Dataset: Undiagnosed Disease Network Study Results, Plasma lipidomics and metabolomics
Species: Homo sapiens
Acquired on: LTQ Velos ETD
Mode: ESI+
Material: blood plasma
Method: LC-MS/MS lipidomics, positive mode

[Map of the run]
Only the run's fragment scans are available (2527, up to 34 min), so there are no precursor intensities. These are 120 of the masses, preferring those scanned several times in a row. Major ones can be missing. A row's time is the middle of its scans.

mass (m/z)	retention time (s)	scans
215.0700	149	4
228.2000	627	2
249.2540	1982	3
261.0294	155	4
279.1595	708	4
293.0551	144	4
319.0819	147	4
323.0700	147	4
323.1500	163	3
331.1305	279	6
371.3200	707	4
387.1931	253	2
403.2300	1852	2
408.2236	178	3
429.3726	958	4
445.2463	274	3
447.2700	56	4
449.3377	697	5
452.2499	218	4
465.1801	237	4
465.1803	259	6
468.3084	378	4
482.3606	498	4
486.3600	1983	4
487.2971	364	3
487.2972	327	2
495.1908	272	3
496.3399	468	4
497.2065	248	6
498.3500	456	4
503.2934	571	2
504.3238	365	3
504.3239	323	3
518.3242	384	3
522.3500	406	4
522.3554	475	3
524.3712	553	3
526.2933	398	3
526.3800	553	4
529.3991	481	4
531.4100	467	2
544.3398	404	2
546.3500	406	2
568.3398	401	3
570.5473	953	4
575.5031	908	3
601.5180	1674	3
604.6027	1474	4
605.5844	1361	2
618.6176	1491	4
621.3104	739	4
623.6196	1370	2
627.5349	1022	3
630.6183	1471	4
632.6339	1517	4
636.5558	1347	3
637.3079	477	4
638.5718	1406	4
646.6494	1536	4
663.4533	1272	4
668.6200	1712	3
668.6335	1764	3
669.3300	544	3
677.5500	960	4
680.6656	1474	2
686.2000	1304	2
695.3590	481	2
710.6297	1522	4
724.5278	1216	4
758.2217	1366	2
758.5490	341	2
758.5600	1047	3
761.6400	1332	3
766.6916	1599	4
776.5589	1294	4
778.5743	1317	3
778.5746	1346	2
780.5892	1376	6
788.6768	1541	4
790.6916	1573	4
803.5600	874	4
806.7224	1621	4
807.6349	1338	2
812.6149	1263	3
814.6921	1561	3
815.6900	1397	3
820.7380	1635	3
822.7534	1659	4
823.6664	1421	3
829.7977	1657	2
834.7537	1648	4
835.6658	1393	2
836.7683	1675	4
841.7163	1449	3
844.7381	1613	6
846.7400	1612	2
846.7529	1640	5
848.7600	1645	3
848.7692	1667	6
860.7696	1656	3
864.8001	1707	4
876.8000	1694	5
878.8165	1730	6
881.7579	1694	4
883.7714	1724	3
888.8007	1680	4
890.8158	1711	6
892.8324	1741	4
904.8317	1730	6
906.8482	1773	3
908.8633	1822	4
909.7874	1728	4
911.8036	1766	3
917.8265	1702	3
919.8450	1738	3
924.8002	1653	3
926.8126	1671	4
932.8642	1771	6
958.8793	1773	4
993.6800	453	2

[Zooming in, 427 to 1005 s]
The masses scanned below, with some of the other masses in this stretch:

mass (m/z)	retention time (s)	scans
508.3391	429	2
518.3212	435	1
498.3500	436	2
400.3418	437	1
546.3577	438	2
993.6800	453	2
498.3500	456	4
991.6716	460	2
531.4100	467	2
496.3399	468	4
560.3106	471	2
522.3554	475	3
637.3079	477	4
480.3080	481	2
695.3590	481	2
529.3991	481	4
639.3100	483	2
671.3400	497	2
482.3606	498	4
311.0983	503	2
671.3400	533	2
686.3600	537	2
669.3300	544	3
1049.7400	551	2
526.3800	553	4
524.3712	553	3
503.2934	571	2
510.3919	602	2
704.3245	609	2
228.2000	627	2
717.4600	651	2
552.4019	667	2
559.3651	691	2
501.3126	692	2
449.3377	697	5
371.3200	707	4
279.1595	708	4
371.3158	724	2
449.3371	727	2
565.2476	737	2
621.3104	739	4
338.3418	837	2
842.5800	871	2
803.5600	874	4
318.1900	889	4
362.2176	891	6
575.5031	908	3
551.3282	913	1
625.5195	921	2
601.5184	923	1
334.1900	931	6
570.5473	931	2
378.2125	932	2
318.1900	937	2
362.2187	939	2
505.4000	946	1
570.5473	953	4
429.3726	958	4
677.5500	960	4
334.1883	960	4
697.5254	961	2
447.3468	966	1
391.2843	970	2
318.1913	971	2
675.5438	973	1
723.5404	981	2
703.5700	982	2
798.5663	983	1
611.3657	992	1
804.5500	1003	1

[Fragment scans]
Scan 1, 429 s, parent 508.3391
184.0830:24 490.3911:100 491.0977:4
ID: Composition C25H51NO7P+; not identified further. This scan alone may not settle the call. Some main peaks are unassigned, so the spectrum may be mixed.

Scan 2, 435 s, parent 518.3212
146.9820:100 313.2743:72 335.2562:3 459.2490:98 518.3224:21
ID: A weak lead: LPC 16:0, C24H50NO7P, [M+Na]+. (p = 0.64).
Fragment ions:
146.9820: C2H5NaO4P+
313.2743: C19H37O3+
459.2490: C21H41NaO7P+
518.3224: precursor

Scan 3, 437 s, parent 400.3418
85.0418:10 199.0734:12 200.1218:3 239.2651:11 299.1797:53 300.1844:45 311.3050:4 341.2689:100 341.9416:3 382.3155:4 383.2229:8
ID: Composition C23H46NO4+; not identified further.

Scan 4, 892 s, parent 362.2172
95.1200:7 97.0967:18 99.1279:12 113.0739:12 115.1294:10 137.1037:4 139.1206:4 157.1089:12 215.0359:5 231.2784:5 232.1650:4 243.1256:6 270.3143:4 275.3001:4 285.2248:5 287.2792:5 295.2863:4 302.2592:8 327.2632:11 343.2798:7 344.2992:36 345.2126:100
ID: Composition C17H32NO7+; not identified further. This scan alone may not settle the call.

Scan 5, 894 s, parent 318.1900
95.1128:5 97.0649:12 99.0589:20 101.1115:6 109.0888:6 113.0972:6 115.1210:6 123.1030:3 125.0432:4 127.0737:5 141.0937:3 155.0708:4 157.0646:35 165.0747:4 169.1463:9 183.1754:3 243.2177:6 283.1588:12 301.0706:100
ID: Composition C15H28NO6+; not identified further. This scan alone may not settle the call. Some main peaks are unassigned, so the spectrum may be mixed.

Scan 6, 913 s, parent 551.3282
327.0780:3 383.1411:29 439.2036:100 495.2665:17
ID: Tentatively bis(2,4-ditert-butylphenyl) phenyl phosphate, CC(C)(C)c1ccc(OP(=O)(Oc2ccccc2)Oc2ccc(C(C)(C)C)cc2C(C)(C)C)c(C(C)(C)C)c1 (C34H47O4P, [M+H]+). (p = 0.55). Class: Organic phosphoric acids and derivatives.
Chance of each structure for C34H47O4P [M+H]+:
bis(2,4-ditert-butylphenyl) phenyl phosphate, CC(C)(C)c1ccc(OP(=O)(Oc2ccccc2)Oc2ccc(C(C)(C)C)cc2C(C)(C)C)c(C(C)(C)C)c1, p=0.55
none of these, p=0.45
Fragment ions:
383.1411: C22H24O4P+
439.2036: C26H32O4P+
495.2665: C30H40O4P+

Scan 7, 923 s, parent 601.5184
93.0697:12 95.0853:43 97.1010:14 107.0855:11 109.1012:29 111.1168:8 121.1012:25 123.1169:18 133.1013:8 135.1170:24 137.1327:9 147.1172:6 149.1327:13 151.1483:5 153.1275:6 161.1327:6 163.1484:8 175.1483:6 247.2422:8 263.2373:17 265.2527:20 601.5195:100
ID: Likely formula C39H70O5 ([M+H-H2O]+, ion C39H69O4+). (p = 0.84).
Fragment ions:
93.0697: C7H9+
95.0853: C7H11+
97.1010: C7H13+
107.0855: C8H11+
109.1012: C8H13+
111.1168: C8H15+
121.1012: C9H13+
123.1169: C9H15+
133.1013: C10H13+
135.1170: C10H15+
137.1327: C10H17+
147.1172: C11H15+
149.1327: C11H17+
151.1483: C11H19+
153.1275: C10H17O+
161.1327: C12H17+
163.1484: C12H19+
175.1483: C13H19+
247.2422: C18H31+
263.2373: C18H31O+
265.2527: C18H33O+
601.5195: precursor

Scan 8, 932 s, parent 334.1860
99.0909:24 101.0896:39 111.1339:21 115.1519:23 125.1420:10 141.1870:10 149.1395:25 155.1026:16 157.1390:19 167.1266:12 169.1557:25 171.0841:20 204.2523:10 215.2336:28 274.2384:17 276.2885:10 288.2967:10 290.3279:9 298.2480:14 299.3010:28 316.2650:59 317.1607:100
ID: Ion formula probably C15H28NO7+. This scan alone may not settle the call.

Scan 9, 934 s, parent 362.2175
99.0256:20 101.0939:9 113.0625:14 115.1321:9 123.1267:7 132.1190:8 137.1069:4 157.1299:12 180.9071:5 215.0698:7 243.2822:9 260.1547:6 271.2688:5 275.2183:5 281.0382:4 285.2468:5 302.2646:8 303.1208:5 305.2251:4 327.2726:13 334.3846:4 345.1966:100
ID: Composition C17H32NO7+; not identified further. This scan alone may not settle the call.

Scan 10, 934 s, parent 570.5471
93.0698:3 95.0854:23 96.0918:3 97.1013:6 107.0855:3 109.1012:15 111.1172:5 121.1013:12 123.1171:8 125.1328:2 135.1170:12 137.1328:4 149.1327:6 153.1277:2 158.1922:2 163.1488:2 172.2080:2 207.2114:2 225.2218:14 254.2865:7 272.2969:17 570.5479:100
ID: Small ions: 163.1488 C12H19+, 153.1277 C10H17O+, 149.1327 C11H17+, 137.1328 C10H17+, 135.1170 C10H15+, 125.1328 C9H17+, 123.1171 C9H15+, 121.1013 C9H13+, 111.1172 C8H15+, 109.1012 C8H13+, 107.0855 C8H11+, 97.1013 C7H13+, 95.0854 C7H11+, 93.0698 C7H9+. No formula scored well. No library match.

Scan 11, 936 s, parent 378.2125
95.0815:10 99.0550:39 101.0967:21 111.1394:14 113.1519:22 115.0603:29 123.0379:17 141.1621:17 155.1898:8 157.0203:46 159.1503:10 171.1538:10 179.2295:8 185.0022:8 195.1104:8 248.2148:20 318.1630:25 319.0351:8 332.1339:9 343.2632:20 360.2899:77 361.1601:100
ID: Small ions: 101.0967 C6H13O+, 99.0550 C4H7N2O+. No formula scored well. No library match.

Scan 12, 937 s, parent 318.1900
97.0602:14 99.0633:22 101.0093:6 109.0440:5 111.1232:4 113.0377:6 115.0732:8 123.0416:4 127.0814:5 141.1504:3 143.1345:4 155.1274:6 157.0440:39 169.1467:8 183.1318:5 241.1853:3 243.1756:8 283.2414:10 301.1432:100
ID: Composition C15H28NO6+; not identified further. This scan alone may not settle the call. Some main peaks are unassigned, so the spectrum may be mixed.

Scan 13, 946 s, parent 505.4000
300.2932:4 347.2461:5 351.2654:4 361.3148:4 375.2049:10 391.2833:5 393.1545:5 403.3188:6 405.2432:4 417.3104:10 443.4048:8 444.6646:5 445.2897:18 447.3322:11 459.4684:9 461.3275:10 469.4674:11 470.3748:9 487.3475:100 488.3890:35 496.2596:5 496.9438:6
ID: Ion formula probably C30H53N2O4+. This scan alone may not settle the call.

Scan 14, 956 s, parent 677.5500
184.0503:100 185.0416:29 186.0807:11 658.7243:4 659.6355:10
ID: Reads as inorganic or metal-containing ion. This scan alone may not settle the call. (p = 0.78)

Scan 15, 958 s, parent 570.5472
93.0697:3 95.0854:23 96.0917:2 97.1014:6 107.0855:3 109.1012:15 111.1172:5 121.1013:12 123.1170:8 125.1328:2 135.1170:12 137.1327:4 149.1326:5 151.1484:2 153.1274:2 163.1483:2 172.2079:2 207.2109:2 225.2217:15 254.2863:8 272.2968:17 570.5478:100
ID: Small ions: 163.1483 C12H19+, 153.1274 C10H17O+, 151.1484 C11H19+, 149.1326 C11H17+, 137.1327 C10H17+, 135.1170 C10H15+, 125.1328 C9H17+, 123.1170 C9H15+, 121.1013 C9H13+, 111.1172 C8H15+, 109.1012 C8H13+, 107.0855 C8H11+, 97.1014 C7H13+, 95.0854 C7H11+, 93.0697 C7H9+. No formula scored well. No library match.

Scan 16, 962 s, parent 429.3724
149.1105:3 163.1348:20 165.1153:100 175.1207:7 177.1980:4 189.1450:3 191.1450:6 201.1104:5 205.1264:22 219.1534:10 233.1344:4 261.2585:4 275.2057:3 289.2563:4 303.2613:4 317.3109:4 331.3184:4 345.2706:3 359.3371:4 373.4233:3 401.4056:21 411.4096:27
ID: Composition C29H49O2+; not identified further. This scan alone may not settle the call. Some main peaks are unassigned, so the spectrum may be mixed.

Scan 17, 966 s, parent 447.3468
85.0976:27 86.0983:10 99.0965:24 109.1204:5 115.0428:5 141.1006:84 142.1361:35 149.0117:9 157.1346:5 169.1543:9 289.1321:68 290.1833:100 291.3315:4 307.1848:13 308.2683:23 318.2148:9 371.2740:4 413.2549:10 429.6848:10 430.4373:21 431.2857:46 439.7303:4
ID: Ion formula probably C28H47O4+. Some main peaks are unassigned, so the spectrum may be mixed.

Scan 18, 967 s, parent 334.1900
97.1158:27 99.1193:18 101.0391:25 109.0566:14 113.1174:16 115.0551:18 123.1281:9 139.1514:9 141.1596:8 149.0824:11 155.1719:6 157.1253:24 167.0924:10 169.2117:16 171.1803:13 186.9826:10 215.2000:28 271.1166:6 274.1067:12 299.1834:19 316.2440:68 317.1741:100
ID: Small ions: 101.0391 C8H5+. No formula scored well. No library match.

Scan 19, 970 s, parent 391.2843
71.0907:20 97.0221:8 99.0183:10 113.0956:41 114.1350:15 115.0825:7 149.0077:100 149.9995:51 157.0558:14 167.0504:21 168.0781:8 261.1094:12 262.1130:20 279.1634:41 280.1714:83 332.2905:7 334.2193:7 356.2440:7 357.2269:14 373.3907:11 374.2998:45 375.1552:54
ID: Ion formula probably C24H39O4+. Some main peaks are unassigned, so the spectrum may be mixed.

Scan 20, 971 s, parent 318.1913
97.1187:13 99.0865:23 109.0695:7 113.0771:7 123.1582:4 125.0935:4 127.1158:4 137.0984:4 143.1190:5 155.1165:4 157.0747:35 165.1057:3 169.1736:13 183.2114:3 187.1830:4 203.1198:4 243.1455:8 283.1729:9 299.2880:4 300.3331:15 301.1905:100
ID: Composition C15H28NO6+; not identified further. This scan alone may not settle the call.

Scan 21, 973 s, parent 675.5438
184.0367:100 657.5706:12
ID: Ion formula probably C37H76N2O6P+. (p = 0.89).
Fragment ions:
184.0367: C4H11NO5P+

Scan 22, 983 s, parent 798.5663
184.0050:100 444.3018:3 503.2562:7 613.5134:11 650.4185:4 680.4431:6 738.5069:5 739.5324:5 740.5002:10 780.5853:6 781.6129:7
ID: Ion formula probably C44H81NO9P+. This scan alone may not settle the call. Some main peaks are unassigned, so the spectrum may be mixed.

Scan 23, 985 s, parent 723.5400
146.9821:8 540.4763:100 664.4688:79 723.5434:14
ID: A weak lead: SM 34:2;O2, C39H77N2O6P, [M+Na]+. (p = 0.55).
Fragment ions:
146.9821: C2H5NaO4P+
664.4688: C36H68NNaO6P+
723.5434: precursor

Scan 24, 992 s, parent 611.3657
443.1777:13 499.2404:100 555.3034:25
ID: Ion formula probably C40H52O3P+. (p = 0.66). Class: Benzene and substituted derivatives.
Chance of each structure for C40H51O3P [M+H]+:
CC(C)(C)c1ccc(OP(Oc2ccc(-c3ccccc3)cc2)Oc2ccc(C(C)(C)C)cc2C(C)(C)C)c(C(C)(C)C)c1 (in silico), p=0.10
none of these, p=0.90
Fragment ions:
443.1777: C28H28O3P+
499.2404: C32H36O3P+
555.3034: C36H44O3P+

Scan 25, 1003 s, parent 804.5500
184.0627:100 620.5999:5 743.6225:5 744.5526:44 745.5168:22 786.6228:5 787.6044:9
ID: Ion formula probably C46H79NO8P+. This scan alone may not settle the call.

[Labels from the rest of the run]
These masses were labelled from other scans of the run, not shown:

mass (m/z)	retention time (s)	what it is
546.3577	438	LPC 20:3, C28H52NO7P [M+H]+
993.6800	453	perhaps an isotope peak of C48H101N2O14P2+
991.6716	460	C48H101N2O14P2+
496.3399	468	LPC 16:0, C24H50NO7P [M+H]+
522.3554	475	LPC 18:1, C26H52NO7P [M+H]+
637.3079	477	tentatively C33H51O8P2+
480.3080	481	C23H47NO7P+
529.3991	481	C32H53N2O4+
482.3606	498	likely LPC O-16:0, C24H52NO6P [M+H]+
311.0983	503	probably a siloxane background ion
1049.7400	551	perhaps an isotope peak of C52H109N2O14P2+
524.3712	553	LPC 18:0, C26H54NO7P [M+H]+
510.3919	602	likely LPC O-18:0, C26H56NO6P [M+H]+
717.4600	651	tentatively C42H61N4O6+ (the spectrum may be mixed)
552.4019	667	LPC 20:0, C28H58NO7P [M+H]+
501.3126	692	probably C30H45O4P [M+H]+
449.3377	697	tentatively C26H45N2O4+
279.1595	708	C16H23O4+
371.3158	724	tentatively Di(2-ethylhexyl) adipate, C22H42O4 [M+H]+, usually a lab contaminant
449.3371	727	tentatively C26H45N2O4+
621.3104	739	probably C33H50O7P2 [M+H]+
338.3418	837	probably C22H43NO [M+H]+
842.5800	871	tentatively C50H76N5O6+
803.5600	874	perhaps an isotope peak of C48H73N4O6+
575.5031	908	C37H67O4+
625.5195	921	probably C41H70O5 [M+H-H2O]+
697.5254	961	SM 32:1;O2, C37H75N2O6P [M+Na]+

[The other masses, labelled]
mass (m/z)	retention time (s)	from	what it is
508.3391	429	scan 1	probably C25H51NO7P+ (the spectrum may be mixed)
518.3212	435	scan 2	tentatively LPC 16:0, C24H50NO7P [M+Na]+
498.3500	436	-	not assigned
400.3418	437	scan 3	probably C23H46NO4+
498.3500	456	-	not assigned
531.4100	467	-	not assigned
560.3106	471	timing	probably [M+K]+ of the molecule that gives 522.3554 (LPC 18:1)
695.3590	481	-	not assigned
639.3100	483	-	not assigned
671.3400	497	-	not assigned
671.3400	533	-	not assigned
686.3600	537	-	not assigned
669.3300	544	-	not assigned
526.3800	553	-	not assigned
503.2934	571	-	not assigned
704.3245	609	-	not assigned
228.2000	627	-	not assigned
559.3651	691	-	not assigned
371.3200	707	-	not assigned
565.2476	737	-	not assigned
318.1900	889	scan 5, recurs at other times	probably C15H28NO6+ (the spectrum may be mixed) (perhaps background, or a peak's tail)
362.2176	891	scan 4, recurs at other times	probably C17H32NO7+ (perhaps background, or a peak's tail)
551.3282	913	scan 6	tentatively bis(2,4-ditert-butylphenyl) phenyl phosphate, C34H47O4P [M+H]+, usually a lab contaminant
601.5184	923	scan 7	probably C39H70O5 [M+H-H2O]+
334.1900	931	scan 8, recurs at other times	tentatively C15H28NO7+ (perhaps background, or a peak's tail)
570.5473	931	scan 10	not assigned
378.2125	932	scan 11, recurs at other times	not assigned (perhaps background, or a peak's tail)
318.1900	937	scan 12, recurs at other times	probably C15H28NO6+ (the spectrum may be mixed) (perhaps background, or a peak's tail)
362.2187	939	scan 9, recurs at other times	probably C17H32NO7+ (perhaps background, or a peak's tail)
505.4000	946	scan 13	tentatively C30H53N2O4+
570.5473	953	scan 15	not assigned
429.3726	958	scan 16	probably C29H49O2+ (the spectrum may be mixed)
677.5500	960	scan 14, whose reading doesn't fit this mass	not assigned
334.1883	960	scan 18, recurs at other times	not assigned (perhaps background, or a peak's tail)
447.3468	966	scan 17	tentatively C28H47O4+ (the spectrum may be mixed)
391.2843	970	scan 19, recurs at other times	tentatively C24H39O4+ (the spectrum may be mixed) (perhaps background, or a peak's tail)
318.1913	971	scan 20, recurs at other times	probably C15H28NO6+ (perhaps background, or a peak's tail)
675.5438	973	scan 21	tentatively C37H76N2O6P+
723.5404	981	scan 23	tentatively SM 34:2;O2, C39H77N2O6P [M+Na]+
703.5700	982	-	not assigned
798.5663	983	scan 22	tentatively C44H81NO9P+ (the spectrum may be mixed)
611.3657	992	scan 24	tentatively C40H52O3P+
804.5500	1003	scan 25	tentatively C46H79NO8P+

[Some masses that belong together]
- At 475 s, 2 masses probably come from one molecule, LPC 18:1 (C26H52NO7P): 522.3554 [M+H]+ and 560.3106 [M+K]+.